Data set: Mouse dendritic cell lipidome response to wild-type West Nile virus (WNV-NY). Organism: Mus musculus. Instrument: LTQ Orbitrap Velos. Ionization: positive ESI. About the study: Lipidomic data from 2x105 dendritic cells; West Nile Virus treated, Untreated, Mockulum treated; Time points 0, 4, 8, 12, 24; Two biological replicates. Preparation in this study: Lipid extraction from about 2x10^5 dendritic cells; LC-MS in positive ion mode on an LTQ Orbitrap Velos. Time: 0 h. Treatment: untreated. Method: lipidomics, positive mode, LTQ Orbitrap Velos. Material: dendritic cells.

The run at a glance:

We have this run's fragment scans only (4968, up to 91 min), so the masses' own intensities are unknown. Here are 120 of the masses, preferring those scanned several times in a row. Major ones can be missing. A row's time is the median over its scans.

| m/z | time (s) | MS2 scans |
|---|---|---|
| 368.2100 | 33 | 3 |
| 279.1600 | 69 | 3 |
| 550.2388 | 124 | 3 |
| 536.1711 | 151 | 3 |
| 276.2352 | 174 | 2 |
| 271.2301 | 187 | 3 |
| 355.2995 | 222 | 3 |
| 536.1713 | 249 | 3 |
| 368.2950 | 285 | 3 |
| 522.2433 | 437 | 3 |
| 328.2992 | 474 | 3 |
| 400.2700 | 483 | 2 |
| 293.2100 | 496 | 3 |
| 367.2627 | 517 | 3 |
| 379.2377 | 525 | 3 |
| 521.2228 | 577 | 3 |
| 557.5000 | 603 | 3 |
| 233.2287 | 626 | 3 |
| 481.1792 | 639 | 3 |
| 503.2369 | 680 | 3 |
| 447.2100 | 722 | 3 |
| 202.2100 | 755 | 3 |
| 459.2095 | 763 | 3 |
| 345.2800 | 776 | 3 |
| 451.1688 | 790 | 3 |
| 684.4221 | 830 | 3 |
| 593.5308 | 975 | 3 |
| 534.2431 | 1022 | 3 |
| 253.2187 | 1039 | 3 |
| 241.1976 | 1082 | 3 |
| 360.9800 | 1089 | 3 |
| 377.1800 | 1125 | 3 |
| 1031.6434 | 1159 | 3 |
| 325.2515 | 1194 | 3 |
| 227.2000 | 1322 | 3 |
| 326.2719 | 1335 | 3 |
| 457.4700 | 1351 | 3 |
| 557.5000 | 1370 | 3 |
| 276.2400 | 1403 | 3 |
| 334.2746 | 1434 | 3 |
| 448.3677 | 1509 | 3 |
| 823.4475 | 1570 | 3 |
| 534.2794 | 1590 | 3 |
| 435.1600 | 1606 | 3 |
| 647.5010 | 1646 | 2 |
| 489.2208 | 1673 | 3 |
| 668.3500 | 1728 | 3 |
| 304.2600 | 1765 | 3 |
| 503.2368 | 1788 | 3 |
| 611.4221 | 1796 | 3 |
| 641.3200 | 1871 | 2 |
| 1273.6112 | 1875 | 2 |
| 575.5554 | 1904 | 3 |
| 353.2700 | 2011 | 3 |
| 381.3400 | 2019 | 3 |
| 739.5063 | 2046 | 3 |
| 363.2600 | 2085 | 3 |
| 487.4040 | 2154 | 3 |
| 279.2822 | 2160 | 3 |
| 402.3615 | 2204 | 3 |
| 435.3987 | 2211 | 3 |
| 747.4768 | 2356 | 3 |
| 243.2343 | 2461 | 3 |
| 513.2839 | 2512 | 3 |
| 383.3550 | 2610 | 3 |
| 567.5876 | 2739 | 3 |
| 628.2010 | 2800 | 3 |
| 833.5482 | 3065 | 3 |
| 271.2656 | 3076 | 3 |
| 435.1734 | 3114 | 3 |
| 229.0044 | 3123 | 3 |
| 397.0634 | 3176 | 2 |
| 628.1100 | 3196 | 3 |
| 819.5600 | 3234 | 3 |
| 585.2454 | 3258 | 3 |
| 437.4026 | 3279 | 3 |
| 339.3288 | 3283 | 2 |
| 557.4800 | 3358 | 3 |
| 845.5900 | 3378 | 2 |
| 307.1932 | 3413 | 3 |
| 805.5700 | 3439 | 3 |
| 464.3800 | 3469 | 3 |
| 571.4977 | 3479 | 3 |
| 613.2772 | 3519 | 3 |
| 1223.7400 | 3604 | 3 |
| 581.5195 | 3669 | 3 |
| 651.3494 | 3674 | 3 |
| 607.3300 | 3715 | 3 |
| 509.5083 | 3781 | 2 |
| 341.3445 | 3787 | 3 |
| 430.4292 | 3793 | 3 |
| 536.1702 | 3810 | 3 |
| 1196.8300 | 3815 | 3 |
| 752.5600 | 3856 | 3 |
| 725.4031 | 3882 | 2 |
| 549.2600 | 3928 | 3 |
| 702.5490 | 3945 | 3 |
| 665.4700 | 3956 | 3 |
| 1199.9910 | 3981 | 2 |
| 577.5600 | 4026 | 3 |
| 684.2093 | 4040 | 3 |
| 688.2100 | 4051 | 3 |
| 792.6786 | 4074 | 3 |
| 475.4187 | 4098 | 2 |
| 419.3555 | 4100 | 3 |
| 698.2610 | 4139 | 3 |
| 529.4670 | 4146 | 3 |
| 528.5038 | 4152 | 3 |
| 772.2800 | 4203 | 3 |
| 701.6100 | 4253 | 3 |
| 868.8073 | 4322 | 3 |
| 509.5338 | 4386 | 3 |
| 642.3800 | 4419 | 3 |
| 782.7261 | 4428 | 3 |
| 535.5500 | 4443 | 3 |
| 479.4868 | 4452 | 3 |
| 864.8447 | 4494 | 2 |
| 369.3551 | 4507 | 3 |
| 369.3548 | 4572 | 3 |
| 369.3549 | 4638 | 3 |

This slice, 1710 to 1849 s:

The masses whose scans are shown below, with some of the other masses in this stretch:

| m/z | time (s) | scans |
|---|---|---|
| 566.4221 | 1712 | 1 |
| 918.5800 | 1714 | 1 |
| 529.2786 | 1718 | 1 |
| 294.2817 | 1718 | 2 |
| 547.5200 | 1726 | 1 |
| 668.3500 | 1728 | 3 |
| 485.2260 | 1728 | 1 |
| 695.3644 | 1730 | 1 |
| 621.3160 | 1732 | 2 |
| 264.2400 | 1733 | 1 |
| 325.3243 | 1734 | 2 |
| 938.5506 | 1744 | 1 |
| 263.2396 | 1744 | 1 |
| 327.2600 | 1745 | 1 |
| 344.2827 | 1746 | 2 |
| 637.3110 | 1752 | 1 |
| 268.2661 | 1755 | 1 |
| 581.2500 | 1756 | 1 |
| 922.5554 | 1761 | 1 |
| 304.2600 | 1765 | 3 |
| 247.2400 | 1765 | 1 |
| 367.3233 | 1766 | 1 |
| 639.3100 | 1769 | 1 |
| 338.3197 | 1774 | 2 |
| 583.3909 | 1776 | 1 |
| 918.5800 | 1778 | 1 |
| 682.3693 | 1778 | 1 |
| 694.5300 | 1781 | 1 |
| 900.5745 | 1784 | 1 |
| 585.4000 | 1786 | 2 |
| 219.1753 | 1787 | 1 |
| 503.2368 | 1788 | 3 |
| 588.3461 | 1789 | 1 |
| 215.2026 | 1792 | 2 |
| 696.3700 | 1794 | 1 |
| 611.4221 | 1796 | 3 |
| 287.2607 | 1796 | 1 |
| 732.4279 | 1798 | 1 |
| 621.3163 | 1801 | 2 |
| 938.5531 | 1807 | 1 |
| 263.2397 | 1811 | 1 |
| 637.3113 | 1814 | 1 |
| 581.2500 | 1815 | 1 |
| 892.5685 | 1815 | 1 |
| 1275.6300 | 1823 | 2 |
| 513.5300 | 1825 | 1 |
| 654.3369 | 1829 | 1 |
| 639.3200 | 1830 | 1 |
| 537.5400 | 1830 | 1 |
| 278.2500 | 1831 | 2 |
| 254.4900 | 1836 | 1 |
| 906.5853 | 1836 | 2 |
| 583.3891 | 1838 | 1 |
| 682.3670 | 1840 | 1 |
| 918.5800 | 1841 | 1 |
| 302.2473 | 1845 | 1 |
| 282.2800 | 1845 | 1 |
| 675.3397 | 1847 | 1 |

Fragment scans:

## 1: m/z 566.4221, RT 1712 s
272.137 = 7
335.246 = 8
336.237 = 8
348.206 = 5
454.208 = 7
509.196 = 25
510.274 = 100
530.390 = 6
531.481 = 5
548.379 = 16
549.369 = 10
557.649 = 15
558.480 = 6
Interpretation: Tentative composition C29H61NO7P+.

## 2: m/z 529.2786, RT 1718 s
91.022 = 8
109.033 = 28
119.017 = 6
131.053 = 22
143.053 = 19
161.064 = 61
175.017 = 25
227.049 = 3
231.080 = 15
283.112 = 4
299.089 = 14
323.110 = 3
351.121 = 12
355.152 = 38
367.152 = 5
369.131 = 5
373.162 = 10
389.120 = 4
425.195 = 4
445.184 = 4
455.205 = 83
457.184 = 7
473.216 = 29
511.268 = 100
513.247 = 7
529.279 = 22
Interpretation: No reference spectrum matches. Formula candidates: C27H46O6PS+ 0.08. Neutral losses: H2O to 511.268, C4H8 to 473.216.

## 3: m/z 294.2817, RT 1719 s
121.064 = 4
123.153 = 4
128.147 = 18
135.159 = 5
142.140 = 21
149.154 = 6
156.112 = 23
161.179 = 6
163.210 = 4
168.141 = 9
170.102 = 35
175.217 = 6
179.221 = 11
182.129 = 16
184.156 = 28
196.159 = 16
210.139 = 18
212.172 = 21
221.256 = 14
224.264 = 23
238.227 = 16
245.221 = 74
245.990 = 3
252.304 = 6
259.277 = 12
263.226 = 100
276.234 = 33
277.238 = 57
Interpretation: Tentative composition C19H36NO+. Some main peaks are unassigned, so the spectrum may be mixed.

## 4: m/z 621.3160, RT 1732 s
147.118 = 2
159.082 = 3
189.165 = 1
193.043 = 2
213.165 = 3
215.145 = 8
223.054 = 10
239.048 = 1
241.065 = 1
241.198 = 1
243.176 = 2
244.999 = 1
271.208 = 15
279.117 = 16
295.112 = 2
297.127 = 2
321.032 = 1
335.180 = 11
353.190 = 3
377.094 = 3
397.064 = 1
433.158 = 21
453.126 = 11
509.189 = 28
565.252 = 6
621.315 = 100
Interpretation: Assigned product ions: 509.189 C25H35O7P2+, 433.158 C19H31O7P2+, 279.117 C15H20O3P+, 271.208 C19H27O+. Likely formula C33H50O7P2 ([M+H]+, ion C33H51O7P2+). Class: Benzene and substituted derivatives.

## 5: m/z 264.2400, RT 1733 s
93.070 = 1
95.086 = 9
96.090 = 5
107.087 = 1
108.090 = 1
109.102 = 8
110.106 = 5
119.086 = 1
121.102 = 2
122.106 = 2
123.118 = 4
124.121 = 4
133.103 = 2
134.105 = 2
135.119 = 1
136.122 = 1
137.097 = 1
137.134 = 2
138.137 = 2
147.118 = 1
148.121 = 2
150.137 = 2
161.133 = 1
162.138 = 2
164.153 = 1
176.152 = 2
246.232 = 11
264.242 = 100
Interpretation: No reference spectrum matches. Formula: undetermined.

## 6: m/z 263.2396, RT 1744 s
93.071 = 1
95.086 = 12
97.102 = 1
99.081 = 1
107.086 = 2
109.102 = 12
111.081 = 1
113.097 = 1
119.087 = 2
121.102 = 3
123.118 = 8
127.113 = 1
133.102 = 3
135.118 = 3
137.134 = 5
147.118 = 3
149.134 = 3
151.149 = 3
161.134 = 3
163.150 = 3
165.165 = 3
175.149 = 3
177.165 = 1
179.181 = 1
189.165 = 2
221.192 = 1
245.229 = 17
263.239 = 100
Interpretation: Fragments: 245.229 C18H29+, 109.102 C8H13+, 95.086 C7H11+. Ion formula C18H31O+; adduct and structure open. Class: Fatty Acyls.

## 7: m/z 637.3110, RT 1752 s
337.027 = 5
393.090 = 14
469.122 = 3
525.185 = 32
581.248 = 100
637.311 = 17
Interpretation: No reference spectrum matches. Formula candidates: C29H49O15+ 0.69. If right, neutral C29H48O15, [M+H]+. Under C29H49O15+: assigned ions: 581.248 C25H41O15+, 525.185 C21H33O15+, 393.090 C11H21O15+. Neutral losses: C4H8 to 581.248.

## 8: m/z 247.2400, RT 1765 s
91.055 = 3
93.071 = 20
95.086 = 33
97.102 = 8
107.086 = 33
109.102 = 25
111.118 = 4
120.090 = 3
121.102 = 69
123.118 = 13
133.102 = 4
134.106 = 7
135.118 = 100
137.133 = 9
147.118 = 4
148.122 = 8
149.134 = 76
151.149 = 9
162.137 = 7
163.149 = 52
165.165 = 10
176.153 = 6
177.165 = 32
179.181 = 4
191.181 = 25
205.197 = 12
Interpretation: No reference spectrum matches. Formula candidates: C13H31N2O2+ 0.09. Low-mass fragments fit 97.102 C7H13+.

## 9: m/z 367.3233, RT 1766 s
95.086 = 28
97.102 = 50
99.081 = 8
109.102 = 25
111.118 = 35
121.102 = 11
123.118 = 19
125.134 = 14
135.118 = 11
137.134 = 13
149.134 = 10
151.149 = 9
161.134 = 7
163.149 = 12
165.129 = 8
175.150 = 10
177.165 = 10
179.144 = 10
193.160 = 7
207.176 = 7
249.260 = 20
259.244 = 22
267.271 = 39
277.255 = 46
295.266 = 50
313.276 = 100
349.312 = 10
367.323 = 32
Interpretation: Assigned ions: 313.276 C19H37O3+, 295.266 C19H35O2+, 97.102 C7H13+. Level 4: C23H43O3+.

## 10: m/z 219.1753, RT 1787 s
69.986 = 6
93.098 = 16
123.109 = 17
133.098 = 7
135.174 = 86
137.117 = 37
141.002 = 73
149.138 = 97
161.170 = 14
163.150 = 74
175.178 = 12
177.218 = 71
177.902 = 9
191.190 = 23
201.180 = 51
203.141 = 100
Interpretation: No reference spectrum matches. Formula: undetermined. Low-mass fragments fit 163.150 C12H19+.

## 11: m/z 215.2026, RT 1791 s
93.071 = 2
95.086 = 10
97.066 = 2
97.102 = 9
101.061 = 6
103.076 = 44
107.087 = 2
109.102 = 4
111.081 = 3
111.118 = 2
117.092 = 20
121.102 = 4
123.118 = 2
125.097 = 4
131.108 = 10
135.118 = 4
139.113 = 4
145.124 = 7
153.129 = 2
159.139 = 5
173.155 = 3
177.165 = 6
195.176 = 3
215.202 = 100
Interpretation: Peaks explained: 117.092 C6H13O2+, 103.076 C5H11O2+, 95.086 C7H11+. Likely formula C13H26O2 ([M+H]+, ion C13H27O2+).
Candidates for C13H26O2 [M+H]+, with the chance of each: Methyl laurate, CCCCCCCCCCCC(=O)OC, p=0.09 | Tridecanoic acid, CCCCCCCCCCCCC(=O)O, p=0.07 | not listed, p=0.84

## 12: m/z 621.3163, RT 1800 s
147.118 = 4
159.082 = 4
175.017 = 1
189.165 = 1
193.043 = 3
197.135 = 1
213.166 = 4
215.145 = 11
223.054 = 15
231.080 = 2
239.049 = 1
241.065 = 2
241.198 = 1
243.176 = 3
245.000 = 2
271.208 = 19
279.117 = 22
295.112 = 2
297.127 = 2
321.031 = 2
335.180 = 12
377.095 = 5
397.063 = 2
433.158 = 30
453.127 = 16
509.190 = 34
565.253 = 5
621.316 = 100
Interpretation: Assigned product ions: 509.190 C25H35O7P2+, 433.158 C19H31O7P2+, 279.117 C15H20O3P+. Likely formula C33H50O7P2 ([M+H]+, ion C33H51O7P2+). Class: Benzene and substituted derivatives.

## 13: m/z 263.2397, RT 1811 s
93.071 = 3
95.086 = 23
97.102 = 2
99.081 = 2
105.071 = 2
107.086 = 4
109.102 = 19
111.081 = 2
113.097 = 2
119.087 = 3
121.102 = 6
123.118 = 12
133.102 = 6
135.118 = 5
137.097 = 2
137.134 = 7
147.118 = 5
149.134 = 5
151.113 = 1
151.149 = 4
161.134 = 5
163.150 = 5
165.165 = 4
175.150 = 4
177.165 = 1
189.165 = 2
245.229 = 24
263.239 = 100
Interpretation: Fragments: 245.229 C18H29+, 137.134 C10H17+, 123.118 C9H15+, 121.102 C9H13+, 109.102 C8H13+, 95.086 C7H11+. Ion formula C18H31O+; adduct and structure open. Class: Fatty Acyls.

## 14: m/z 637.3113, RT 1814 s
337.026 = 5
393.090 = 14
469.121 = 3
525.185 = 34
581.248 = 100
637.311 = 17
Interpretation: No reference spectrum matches. Formula candidates: C28H46N4NaO11+ 0.12. Neutral losses: C4H8 to 581.248.

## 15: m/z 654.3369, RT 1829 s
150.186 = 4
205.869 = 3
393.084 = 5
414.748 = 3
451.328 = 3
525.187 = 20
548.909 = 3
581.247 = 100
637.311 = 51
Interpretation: Fragments: 637.311 C33H51O8P2+, 581.247 C29H43O8P2+. Tentative composition C33H54NO8P2+.
Candidates for C33H50O8P2 [M+NH4]+, with the chance of each: CC(C)(C)c1ccc(OP2(=O)OCC3(CO2)COP(=O)(Oc2ccc(C(C)(C)C)cc2C(C)(C)C)OC3)c(C(C)(C)C)c1, p=0.17 | not listed, p=0.83

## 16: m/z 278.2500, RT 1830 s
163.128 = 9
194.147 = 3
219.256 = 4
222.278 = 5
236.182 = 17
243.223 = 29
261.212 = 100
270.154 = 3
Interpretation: Tentative composition C18H32NO+. A better scan would help confirm this. Some main peaks are unassigned, so the spectrum may be mixed.

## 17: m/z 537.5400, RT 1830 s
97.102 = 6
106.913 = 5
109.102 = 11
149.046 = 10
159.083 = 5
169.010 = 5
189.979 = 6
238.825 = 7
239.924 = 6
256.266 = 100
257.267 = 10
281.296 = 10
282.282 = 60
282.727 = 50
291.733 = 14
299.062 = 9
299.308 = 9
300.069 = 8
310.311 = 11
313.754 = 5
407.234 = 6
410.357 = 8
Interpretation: Fragment formulas: 299.308 C18H39N2O+, 282.282 C18H36NO+, 256.266 C16H34NO+, 109.102 C8H13+, 97.102 C7H13+. [M+H]+ of C34H68N2O2; a weak lead is N-[1-(hexadecanoylamino)ethyl]hexadecanamide, CCCCCCCCCCCCCCCC(=O)NC(C)NC(=O)CCCCCCCCCCCCCCC or something close to it.
Candidates for C34H68N2O2 [M+H]+, with the chance of each: N-[1-(hexadecanoylamino)ethyl]hexadecanamide, CCCCCCCCCCCCCCCC(=O)NC(C)NC(=O)CCCCCCCCCCCCCCC, p=0.23 | N-[2-(hexadecanoylamino)ethyl]hexadecanamide, CCCCCCCCCCCCCCCC(=O)NCCNC(=O)CCCCCCCCCCCCCCC, p=0.04 | not listed, p=0.73

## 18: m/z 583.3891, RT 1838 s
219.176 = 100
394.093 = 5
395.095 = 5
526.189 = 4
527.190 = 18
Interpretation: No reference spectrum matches. Formula candidates: C32H55O9+ 0.09.

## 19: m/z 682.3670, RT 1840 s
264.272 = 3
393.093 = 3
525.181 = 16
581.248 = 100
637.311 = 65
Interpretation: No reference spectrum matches. Formula candidates: C35H56NO10S+ 0.30; C42H49N3NaO4+ 0.08.

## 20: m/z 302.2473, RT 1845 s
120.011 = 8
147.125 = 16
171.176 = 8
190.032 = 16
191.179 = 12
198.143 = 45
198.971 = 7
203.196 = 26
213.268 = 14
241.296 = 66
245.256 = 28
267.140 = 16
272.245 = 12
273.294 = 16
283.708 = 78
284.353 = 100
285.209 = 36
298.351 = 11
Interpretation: Tentative composition C18H33NNaO+. This ion alone may not settle the call.

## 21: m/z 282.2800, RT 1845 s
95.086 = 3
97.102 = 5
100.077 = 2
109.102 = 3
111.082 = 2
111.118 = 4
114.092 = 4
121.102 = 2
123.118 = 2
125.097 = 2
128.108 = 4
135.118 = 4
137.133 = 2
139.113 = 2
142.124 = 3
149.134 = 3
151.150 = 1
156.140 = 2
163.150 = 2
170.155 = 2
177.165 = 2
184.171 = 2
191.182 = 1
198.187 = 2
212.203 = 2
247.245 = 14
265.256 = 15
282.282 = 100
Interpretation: Assigned ions: 265.256 C18H33O+, 247.245 C18H31+, 97.102 C7H13+. A weak lead: FA 18:1 amide, C18H35NO, [M+H]+.

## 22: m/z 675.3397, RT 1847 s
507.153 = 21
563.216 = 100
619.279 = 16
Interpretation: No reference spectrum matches. Formula candidates: C34H52NaO12+ 0.30.

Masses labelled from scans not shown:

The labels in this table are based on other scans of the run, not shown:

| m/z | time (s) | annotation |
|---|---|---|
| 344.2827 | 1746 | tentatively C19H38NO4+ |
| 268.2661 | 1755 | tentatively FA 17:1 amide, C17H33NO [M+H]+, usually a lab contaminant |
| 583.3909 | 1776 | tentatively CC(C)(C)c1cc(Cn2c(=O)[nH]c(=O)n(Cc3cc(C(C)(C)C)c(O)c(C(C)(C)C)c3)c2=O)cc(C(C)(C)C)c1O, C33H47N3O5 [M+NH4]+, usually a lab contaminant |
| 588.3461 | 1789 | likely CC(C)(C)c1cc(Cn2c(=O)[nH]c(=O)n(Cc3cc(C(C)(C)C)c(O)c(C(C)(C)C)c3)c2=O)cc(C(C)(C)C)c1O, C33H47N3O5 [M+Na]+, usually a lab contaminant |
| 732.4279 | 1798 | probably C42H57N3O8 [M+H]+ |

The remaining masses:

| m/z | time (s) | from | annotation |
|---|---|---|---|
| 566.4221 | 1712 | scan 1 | tentatively C29H61NO7P+ |
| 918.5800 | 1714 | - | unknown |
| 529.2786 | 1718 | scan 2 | unknown |
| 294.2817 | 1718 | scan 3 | tentatively C19H36NO+ (the spectrum may be mixed) |
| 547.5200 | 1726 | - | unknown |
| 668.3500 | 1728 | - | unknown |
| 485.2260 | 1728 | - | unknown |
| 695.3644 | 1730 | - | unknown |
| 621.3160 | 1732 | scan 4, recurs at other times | probably C33H50O7P2 [M+H]+ (perhaps background, or a peak's tail) |
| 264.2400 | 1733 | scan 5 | unknown |
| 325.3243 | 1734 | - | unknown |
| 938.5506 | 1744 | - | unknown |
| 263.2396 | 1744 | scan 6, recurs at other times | C18H31O+ (perhaps background, or a peak's tail) |
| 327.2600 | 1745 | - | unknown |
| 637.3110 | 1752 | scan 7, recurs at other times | unknown (perhaps background, or a peak's tail) |
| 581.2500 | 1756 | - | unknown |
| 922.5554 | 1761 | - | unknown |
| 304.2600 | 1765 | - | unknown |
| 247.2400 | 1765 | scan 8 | unknown |
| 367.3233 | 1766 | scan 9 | C23H43O3+ |
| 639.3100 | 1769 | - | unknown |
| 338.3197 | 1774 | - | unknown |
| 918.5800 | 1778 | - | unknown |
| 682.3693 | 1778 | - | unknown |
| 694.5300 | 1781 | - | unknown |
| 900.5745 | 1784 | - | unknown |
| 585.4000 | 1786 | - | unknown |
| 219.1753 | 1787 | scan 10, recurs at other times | unknown (perhaps background, or a peak's tail) |
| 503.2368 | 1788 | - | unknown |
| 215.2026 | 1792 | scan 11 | probably C13H26O2 [M+H]+ |
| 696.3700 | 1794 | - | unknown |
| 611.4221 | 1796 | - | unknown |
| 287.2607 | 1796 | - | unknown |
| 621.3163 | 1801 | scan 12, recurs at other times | probably C33H50O7P2 [M+H]+ (perhaps background, or a peak's tail) |
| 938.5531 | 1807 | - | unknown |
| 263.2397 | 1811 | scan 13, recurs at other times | C18H31O+ (perhaps background, or a peak's tail) |
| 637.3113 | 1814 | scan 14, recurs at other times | unknown (perhaps background, or a peak's tail) |
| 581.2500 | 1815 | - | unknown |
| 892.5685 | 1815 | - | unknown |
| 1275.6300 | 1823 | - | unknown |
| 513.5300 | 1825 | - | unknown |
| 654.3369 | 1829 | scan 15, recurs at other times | tentatively C33H54NO8P2+ (perhaps background, or a peak's tail) |
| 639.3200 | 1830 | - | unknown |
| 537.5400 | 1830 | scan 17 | tentatively N-[1-(hexadecanoylamino)ethyl]hexadecanamide or an isomer, C34H68N2O2 [M+H]+ |
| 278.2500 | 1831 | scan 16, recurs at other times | tentatively C18H32NO+ (the spectrum may be mixed) (perhaps background, or a peak's tail) |
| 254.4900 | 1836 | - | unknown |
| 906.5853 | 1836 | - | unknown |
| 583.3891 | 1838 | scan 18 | unknown |
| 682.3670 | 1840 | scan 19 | unknown |
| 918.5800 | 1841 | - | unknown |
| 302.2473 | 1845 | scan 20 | tentatively C18H33NNaO+ |
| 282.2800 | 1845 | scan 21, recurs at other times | tentatively FA 18:1 amide, C18H35NO [M+H]+, usually a lab contaminant (perhaps background, or a peak's tail) |
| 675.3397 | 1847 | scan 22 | unknown |